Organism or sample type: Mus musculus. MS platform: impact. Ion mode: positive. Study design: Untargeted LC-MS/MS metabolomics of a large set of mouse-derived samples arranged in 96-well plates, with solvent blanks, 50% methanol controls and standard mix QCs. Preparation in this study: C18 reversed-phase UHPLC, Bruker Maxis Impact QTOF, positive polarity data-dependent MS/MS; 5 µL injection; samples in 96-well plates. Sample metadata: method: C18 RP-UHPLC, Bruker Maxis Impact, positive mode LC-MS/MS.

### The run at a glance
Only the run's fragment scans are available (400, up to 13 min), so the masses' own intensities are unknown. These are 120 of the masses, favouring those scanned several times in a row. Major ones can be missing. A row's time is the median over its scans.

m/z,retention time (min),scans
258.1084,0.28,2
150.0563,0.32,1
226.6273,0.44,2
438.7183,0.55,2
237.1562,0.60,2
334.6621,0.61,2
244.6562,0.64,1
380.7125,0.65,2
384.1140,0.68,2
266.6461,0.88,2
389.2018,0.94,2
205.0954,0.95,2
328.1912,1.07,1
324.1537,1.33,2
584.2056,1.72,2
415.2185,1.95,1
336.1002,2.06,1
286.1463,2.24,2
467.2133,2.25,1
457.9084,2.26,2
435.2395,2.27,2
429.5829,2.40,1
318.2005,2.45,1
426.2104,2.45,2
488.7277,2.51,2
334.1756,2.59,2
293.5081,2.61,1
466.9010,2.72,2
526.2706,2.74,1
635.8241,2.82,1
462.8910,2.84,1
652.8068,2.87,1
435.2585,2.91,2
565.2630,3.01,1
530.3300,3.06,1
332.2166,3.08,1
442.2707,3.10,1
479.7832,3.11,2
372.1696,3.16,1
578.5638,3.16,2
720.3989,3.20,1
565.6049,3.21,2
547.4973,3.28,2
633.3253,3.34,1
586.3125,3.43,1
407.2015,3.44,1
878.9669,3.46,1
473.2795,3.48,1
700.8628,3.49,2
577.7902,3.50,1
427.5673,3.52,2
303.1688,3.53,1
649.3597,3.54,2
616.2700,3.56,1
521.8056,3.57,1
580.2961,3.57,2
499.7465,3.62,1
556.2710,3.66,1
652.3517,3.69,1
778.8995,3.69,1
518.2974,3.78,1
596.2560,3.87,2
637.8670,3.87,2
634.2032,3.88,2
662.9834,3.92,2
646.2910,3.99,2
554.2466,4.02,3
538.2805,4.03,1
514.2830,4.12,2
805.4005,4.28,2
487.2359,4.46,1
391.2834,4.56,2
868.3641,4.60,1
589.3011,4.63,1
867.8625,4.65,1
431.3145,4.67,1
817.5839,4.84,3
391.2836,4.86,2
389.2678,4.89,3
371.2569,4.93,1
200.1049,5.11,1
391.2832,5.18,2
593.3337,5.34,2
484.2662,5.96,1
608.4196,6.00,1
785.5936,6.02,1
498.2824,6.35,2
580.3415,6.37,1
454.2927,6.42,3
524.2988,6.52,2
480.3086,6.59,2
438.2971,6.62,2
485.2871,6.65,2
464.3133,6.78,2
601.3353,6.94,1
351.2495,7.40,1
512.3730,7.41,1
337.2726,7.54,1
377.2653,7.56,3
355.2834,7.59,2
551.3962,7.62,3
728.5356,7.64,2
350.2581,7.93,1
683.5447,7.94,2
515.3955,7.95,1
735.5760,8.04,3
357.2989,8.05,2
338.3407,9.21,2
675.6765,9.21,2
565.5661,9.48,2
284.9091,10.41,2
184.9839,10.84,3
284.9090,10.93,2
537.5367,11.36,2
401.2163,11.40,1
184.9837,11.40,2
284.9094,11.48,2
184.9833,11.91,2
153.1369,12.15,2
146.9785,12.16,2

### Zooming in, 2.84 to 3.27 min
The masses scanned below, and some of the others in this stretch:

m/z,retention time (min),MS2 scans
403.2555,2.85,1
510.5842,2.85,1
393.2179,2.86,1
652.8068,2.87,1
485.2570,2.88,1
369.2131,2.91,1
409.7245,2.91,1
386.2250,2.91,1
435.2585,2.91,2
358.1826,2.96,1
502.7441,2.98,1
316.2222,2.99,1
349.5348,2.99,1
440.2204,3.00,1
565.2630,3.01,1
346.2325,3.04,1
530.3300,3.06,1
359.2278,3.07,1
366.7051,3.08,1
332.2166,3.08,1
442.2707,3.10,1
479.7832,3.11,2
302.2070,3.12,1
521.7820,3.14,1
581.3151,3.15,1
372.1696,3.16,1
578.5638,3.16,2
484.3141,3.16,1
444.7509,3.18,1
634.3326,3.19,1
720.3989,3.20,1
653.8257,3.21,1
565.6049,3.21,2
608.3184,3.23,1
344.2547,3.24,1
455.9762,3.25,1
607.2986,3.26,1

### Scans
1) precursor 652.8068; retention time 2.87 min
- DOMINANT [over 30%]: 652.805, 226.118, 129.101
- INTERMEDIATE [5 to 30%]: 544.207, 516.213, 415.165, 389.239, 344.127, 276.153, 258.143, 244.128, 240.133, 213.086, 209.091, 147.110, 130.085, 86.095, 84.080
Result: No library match. Formula: undetermined. Fragments with one fitting formula: 147.110 C6H15N2O2+, 86.095 C5H12N+, 84.080 C5H10N+.

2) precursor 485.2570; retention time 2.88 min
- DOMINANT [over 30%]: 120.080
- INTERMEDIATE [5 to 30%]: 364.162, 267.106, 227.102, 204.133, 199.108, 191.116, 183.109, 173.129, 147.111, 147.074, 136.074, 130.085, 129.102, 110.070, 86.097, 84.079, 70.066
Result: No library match. Formula: undetermined. Fragments with one fitting formula: 120.080 C8H10N+, 84.079 C5H10N+, 70.066 C4H8N+. Often a marker: 120.080 (phenylalanine immonium); isomers are possible.

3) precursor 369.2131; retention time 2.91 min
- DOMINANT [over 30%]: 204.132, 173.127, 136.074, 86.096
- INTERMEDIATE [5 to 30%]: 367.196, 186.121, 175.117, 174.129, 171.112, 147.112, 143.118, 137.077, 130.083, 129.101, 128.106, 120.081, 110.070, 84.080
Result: Ion formula probably C17H29N4O5+.
Peaks:
84.080 C5H10N+
86.096 C5H12N+
110.070 C5H8N3+
120.081 C8H10N+
128.106 C7H14NO+
129.101 C6H13N2O+
136.074 C8H10NO+
143.118 C7H15N2O+
147.112 C6H15N2O2+
171.112 C8H15N2O2+
173.127 C8H17N2O2+
175.117 C6H15N4O2+
186.121 C8H16N3O2+
204.132 C8H18N3O3+

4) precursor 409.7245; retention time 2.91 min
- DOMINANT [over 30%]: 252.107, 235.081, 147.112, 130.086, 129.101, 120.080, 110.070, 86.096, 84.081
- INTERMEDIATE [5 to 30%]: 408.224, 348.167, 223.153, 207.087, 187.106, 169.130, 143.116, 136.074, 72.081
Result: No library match. Formula: undetermined. Fragments with one fitting formula: 120.080 C8H10N+, 86.096 C5H12N+, 84.081 C5H10N+, 72.081 C4H10N+. Often a marker: 120.080 (phenylalanine immonium), 86.096 (leucine or isoleucine immonium), 84.081 (lysine or pipecolate immonium); isomers are possible.

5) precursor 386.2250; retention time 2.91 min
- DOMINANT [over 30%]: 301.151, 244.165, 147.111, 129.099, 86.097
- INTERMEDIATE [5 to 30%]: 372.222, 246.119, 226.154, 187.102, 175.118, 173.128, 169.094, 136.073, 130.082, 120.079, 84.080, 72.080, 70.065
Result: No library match. Formula: undetermined. Fragments with one fitting formula: 147.111 C6H15N2O2+, 86.097 C5H12N+, 84.080 C5H10N+, 72.080 C4H10N+, 70.065 C4H8N+. Often a marker: 86.097 (leucine or isoleucine immonium), 84.080 (lysine or pipecolate immonium), 70.065 (proline immonium); isomers are possible.

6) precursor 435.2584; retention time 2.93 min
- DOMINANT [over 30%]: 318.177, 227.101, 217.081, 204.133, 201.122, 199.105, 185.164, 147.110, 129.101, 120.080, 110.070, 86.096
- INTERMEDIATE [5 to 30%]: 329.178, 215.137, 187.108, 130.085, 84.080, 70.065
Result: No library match. Formula: undetermined. Fragments with one fitting formula: 147.110 C6H15N2O2+, 120.080 C8H10N+, 86.096 C5H12N+, 84.080 C5H10N+, 70.065 C4H8N+. Often a marker: 120.080 (phenylalanine immonium), 86.096 (leucine or isoleucine immonium), 84.080 (lysine or pipecolate immonium); isomers are possible.

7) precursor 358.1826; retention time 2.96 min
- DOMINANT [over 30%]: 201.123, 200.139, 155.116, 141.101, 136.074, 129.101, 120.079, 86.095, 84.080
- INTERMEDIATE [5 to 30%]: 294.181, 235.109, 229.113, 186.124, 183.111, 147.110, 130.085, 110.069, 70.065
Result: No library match. Formula: undetermined. Fragments with one fitting formula: 147.110 C6H15N2O2+, 86.095 C5H12N+, 84.080 C5H10N+, 70.065 C4H8N+. Often a marker: 86.095 (leucine or isoleucine immonium), 84.080 (lysine or pipecolate immonium); isomers are possible.

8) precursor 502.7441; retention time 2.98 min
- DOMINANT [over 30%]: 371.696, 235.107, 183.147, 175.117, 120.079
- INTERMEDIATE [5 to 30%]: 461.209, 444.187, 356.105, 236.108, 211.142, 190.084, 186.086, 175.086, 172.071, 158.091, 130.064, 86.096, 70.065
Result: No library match. Formula: undetermined. Fragments with one fitting formula: 130.064 C9H8N+, 86.096 C5H12N+, 70.065 C4H8N+. Often a marker: 130.064 (indole methylene), 70.065 (proline immonium); isomers are possible.

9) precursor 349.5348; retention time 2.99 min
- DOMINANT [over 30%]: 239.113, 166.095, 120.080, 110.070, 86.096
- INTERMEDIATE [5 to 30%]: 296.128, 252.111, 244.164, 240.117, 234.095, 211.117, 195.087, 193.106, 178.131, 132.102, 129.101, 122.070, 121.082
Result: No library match. Formula: undetermined. Fragments with one fitting formula: 132.102 C6H14NO2+, 120.080 C8H10N+, 86.096 C5H12N+. Often a marker: 120.080 (phenylalanine immonium), 86.096 (leucine or isoleucine immonium); isomers are possible.

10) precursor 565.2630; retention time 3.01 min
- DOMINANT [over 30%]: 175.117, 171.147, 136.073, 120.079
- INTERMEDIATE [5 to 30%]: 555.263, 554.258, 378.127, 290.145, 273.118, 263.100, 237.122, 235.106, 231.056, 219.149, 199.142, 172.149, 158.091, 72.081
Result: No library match. Formula: undetermined. Fragments with one fitting formula: 72.081 C4H10N+.

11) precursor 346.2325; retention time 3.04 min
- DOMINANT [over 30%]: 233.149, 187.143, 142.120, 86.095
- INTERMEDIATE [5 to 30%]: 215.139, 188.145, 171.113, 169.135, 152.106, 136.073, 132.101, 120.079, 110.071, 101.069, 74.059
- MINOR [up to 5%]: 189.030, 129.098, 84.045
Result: Ion C16H32N3O5+, likely [M+H]+ of C16H31N3O5; structure open. A better scan would help confirm this.
Peaks:
74.059 C3H8NO+
84.045 C4H6NO+
86.095 C5H12N+
101.069 C4H9N2O+
120.079 C8H10N+
132.101 C6H14NO2+
136.073 C8H10NO+
142.120 C8H16NO+
152.106 C9H14NO+
187.143 C9H19N2O2+
215.139 C10H19N2O3+
233.149 C10H21N2O4+

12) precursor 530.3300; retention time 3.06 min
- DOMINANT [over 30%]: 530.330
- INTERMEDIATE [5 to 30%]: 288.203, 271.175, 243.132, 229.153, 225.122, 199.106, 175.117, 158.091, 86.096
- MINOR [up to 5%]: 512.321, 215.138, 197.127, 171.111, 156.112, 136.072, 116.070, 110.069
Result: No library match. Formula: undetermined. Fragments with one fitting formula: 116.070 C5H10NO2+, 86.096 C5H12N+. Often a marker: 86.096 (leucine or isoleucine immonium); isomers are possible.

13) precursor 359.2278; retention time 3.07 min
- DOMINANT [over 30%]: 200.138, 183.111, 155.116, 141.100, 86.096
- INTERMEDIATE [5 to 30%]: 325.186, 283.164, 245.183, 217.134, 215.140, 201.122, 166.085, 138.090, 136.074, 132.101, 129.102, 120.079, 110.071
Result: Ion C16H31N4O5+, likely [M+H]+ of C16H30N4O5; structure open. Likely class: Polypeptides.
Peaks:
86.096 C5H12N+
110.071 C5H8N3+
120.079 C8H10N+
132.101 C6H14NO2+
136.074 C8H10NO+
138.090 C8H12NO+
141.100 C7H13N2O+
155.116 C8H15N2O+
166.085 C9H12NO2+
183.111 C9H15N2O2+
200.138 C9H18N3O2+
201.122 C9H17N2O3+
245.183 C12H25N2O3+
283.164 C14H23N2O4+ (loss of C2H8N2O)
325.186 C15H25N4O4+

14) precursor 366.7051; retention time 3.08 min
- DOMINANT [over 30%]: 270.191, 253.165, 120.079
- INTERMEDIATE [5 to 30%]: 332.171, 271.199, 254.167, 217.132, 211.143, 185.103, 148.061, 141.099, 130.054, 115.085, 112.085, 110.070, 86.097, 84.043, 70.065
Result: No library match. Formula: undetermined. Fragments with one fitting formula: 115.085 C5H11N2O+, 86.097 C5H12N+, 70.065 C4H8N+.

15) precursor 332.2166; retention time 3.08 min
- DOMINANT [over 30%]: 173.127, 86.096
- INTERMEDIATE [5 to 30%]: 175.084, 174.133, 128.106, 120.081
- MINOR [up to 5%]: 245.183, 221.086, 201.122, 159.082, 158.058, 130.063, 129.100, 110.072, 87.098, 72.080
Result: Ion C15H30N3O5+, likely [M+H]+ of C15H29N3O5; structure open. Likely class: Carboxylic acids and derivatives.
Peaks:
86.096 C5H12N+
120.081 C8H10N+
128.106 C7H14NO+
173.127 C8H17N2O2+
175.084 C10H11N2O+
Ranked candidates for C15H29N3O5 [M+H]+:
Ser-Ile-Ile, CCC(C)C(NC(=O)C(NC(=O)C(N)CO)C(C)CC)C(=O)O, p=16%
Ser-Ile-Leu, CCC(C)C(NC(=O)C(N)CO)C(=O)NC(CC(C)C)C(=O)O, p=10%
Ser-Leu-Leu, CC(C)CC(NC(=O)C(CC(C)C)NC(=O)C(N)CO)C(=O)O, p=4%
Ser-Leu-Ile, CCC(C)C(NC(=O)C(CC(C)C)NC(=O)C(N)CO)C(=O)O, p=4%
none of these, p=66%

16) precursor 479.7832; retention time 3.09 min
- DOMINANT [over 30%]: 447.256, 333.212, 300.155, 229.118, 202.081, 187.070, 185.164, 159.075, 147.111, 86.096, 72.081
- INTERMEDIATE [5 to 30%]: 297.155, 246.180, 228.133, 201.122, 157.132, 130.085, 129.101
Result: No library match. Formula: undetermined. Fragments with one fitting formula: 86.096 C5H12N+, 72.081 C4H10N+. Often a marker: 86.096 (leucine or isoleucine immonium); isomers are possible.

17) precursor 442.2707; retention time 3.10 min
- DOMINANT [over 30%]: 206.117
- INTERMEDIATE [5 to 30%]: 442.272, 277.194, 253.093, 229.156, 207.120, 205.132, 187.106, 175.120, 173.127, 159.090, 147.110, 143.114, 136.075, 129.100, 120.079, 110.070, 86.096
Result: Ion C25H36N3O4+, likely [M+H]+ of C25H35N3O4; structure open.
Peaks:
86.096 C5H12N+
110.070 C5H8N3+
120.079 C8H10N+
129.100 C6H13N2O+
136.075 C8H10NO+
147.110 C6H15N2O2+
159.090 C10H11N2+
173.127 C8H17N2O2+
175.120 C11H15N2+
187.106 C8H15N2O3+
205.132 C12H17N2O+
206.117 C12H16NO2+
229.156 C16H21O+
253.093 C15H13N2O2+
277.194 C21H25+
Ranked candidates for C25H35N3O4 [M+H]+:
NCCCCN(CCCNC(=O)CCc1ccc(O)cc1)C(=O)CCc1ccc(O)cc1 (in silico), p=13%
O=C(CCc1ccc(O)cc1)NCCCCNCCCNC(=O)CCc1ccc(O)cc1 (in silico), p=5%
none of these, p=82%

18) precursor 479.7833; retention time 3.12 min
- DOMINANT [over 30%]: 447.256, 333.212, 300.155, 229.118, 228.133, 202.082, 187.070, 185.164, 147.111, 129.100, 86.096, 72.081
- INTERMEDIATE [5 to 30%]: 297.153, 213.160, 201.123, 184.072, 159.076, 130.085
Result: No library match. Formula: undetermined. Fragments with one fitting formula: 86.096 C5H12N+, 72.081 C4H10N+.

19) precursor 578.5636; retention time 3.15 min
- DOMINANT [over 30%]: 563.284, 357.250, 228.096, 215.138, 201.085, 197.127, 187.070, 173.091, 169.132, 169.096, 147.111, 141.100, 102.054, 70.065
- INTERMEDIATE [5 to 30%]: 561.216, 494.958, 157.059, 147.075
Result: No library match. Formula: undetermined. Fragments with one fitting formula: 102.054 C4H8NO2+, 70.065 C4H8N+. Often a marker: 70.065 (proline immonium); isomers are possible.

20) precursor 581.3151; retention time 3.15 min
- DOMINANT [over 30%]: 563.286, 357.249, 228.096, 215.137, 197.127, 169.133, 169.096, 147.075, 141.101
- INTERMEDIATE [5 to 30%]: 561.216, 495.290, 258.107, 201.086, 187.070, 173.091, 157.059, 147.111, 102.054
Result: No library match. Formula: undetermined. Fragments with one fitting formula: 102.054 C4H8NO2+.

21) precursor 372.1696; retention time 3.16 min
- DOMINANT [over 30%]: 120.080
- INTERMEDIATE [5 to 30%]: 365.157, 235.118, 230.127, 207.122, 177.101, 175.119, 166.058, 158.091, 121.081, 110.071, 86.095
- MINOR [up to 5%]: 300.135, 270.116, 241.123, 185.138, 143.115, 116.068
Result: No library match. Formula: undetermined. Fragments with one fitting formula: 120.080 C8H10N+, 86.095 C5H12N+. Often a marker: 120.080 (phenylalanine immonium); isomers are possible.

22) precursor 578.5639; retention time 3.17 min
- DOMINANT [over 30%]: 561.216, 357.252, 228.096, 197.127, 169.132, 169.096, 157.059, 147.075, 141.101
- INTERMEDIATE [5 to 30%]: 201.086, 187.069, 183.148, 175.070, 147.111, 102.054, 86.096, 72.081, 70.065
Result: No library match. Formula: undetermined. Fragments with one fitting formula: 102.054 C4H8NO2+, 86.096 C5H12N+, 72.081 C4H10N+, 70.065 C4H8N+. Often a marker: 86.096 (leucine or isoleucine immonium), 70.065 (proline immonium); isomers are possible.

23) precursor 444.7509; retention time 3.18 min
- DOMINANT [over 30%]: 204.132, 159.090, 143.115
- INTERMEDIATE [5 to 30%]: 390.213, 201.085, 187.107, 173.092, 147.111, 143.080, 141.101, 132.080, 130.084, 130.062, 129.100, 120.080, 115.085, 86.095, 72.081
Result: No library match. Formula: undetermined. Fragments with one fitting formula: 132.080 C9H10N+, 120.080 C8H10N+, 115.085 C5H11N2O+, 86.095 C5H12N+, 72.081 C4H10N+. Often a marker: 120.080 (phenylalanine immonium), 86.095 (leucine or isoleucine immonium); isomers are possible.

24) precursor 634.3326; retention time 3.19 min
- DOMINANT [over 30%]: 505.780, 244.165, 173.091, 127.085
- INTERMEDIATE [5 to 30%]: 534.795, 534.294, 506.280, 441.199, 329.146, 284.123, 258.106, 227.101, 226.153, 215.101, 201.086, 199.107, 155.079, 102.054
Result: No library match. Formula: undetermined. Fragments with one fitting formula: 102.054 C4H8NO2+.

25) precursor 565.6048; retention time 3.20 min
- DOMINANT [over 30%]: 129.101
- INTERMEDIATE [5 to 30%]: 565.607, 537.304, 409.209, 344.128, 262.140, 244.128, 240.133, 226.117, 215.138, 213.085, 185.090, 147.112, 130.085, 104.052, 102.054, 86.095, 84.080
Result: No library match. Formula: undetermined. Fragments with one fitting formula: 102.054 C4H8NO2+, 86.095 C5H12N+, 84.080 C5H10N+. Often a marker: 84.080 (lysine or pipecolate immonium); isomers are possible.

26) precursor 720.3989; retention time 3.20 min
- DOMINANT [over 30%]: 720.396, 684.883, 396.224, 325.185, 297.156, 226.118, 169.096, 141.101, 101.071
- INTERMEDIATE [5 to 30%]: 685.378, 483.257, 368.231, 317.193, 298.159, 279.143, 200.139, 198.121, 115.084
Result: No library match. Formula: undetermined. Fragments with one fitting formula: 115.084 C5H11N2O+, 101.071 C4H9N2O+.

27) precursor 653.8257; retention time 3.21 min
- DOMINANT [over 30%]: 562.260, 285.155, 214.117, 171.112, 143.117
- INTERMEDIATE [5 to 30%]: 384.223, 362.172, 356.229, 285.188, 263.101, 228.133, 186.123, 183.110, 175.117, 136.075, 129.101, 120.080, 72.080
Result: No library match. Formula: undetermined. Fragments with one fitting formula: 120.080 C8H10N+, 72.080 C4H10N+. Often a marker: 120.080 (phenylalanine immonium); isomers are possible.

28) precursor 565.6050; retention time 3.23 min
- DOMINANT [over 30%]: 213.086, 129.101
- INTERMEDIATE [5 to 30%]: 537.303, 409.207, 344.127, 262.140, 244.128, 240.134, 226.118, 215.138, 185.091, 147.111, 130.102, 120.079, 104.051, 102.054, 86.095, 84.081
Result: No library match. Formula: undetermined. Fragments with one fitting formula: 120.079 C8H10N+, 102.054 C4H8NO2+, 86.095 C5H12N+, 84.081 C5H10N+. Often a marker: 86.095 (leucine or isoleucine immonium), 84.081 (lysine or pipecolate immonium); isomers are possible.

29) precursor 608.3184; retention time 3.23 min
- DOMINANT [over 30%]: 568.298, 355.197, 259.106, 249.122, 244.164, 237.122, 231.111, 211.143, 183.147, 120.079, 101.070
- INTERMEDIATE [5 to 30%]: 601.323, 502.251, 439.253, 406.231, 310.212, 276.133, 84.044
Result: Ion formula probably C29H44N5O9+. The selected precursor is its M+2 isotope peak.

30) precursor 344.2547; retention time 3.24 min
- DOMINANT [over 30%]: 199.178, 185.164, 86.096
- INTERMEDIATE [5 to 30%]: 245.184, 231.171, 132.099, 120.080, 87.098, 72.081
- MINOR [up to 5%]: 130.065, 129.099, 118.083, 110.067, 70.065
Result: Tentatively Val-Leu-Ile, CCC(C)C(NC(=O)C(CC(C)C)NC(=O)C(N)C(C)C)C(=O)O or a related isomer (C17H33N3O4, [M+H]+). Likely class: Polypeptides.
Peaks:
70.065 C4H8N+
72.081 C4H10N+
86.096 C5H12N+
120.080 C8H10N+
185.164 C10H21N2O+
199.178 C11H23N2O+
231.171 C16H23O+
245.184 C12H25N2O3+ (loss of C5H9NO)

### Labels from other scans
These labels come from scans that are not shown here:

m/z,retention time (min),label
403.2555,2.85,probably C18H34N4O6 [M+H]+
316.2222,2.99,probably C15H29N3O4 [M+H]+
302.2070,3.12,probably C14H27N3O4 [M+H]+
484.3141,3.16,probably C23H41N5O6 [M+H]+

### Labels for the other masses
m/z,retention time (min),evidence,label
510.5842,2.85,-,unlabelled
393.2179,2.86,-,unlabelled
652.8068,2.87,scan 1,unlabelled
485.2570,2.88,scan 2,unlabelled
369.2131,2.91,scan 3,tentatively C17H29N4O5+
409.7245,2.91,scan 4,unlabelled
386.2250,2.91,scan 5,unlabelled
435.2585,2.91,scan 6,unlabelled
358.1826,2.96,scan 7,unlabelled
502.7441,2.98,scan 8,unlabelled
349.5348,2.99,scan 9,unlabelled
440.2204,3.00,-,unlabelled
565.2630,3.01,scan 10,unlabelled
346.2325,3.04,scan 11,probably C16H31N3O5 [M+H]+
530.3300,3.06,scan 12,unlabelled
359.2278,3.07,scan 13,probably C16H30N4O5 [M+H]+
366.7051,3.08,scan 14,unlabelled
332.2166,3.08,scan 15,probably C15H29N3O5 [M+H]+
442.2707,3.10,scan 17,probably C25H35N3O4 [M+H]+
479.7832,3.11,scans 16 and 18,unlabelled
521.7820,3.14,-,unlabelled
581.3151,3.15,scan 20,unlabelled
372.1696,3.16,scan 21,unlabelled
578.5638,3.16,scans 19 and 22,unlabelled
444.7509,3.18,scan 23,unlabelled
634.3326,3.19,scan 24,unlabelled
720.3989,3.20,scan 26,unlabelled
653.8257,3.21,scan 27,unlabelled
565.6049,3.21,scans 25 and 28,unlabelled
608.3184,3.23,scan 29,perhaps an isotope peak of C29H44N5O9+
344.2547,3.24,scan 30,"tentatively Val-Leu-Ile or an isomer, C17H33N3O4 [M+H]+"
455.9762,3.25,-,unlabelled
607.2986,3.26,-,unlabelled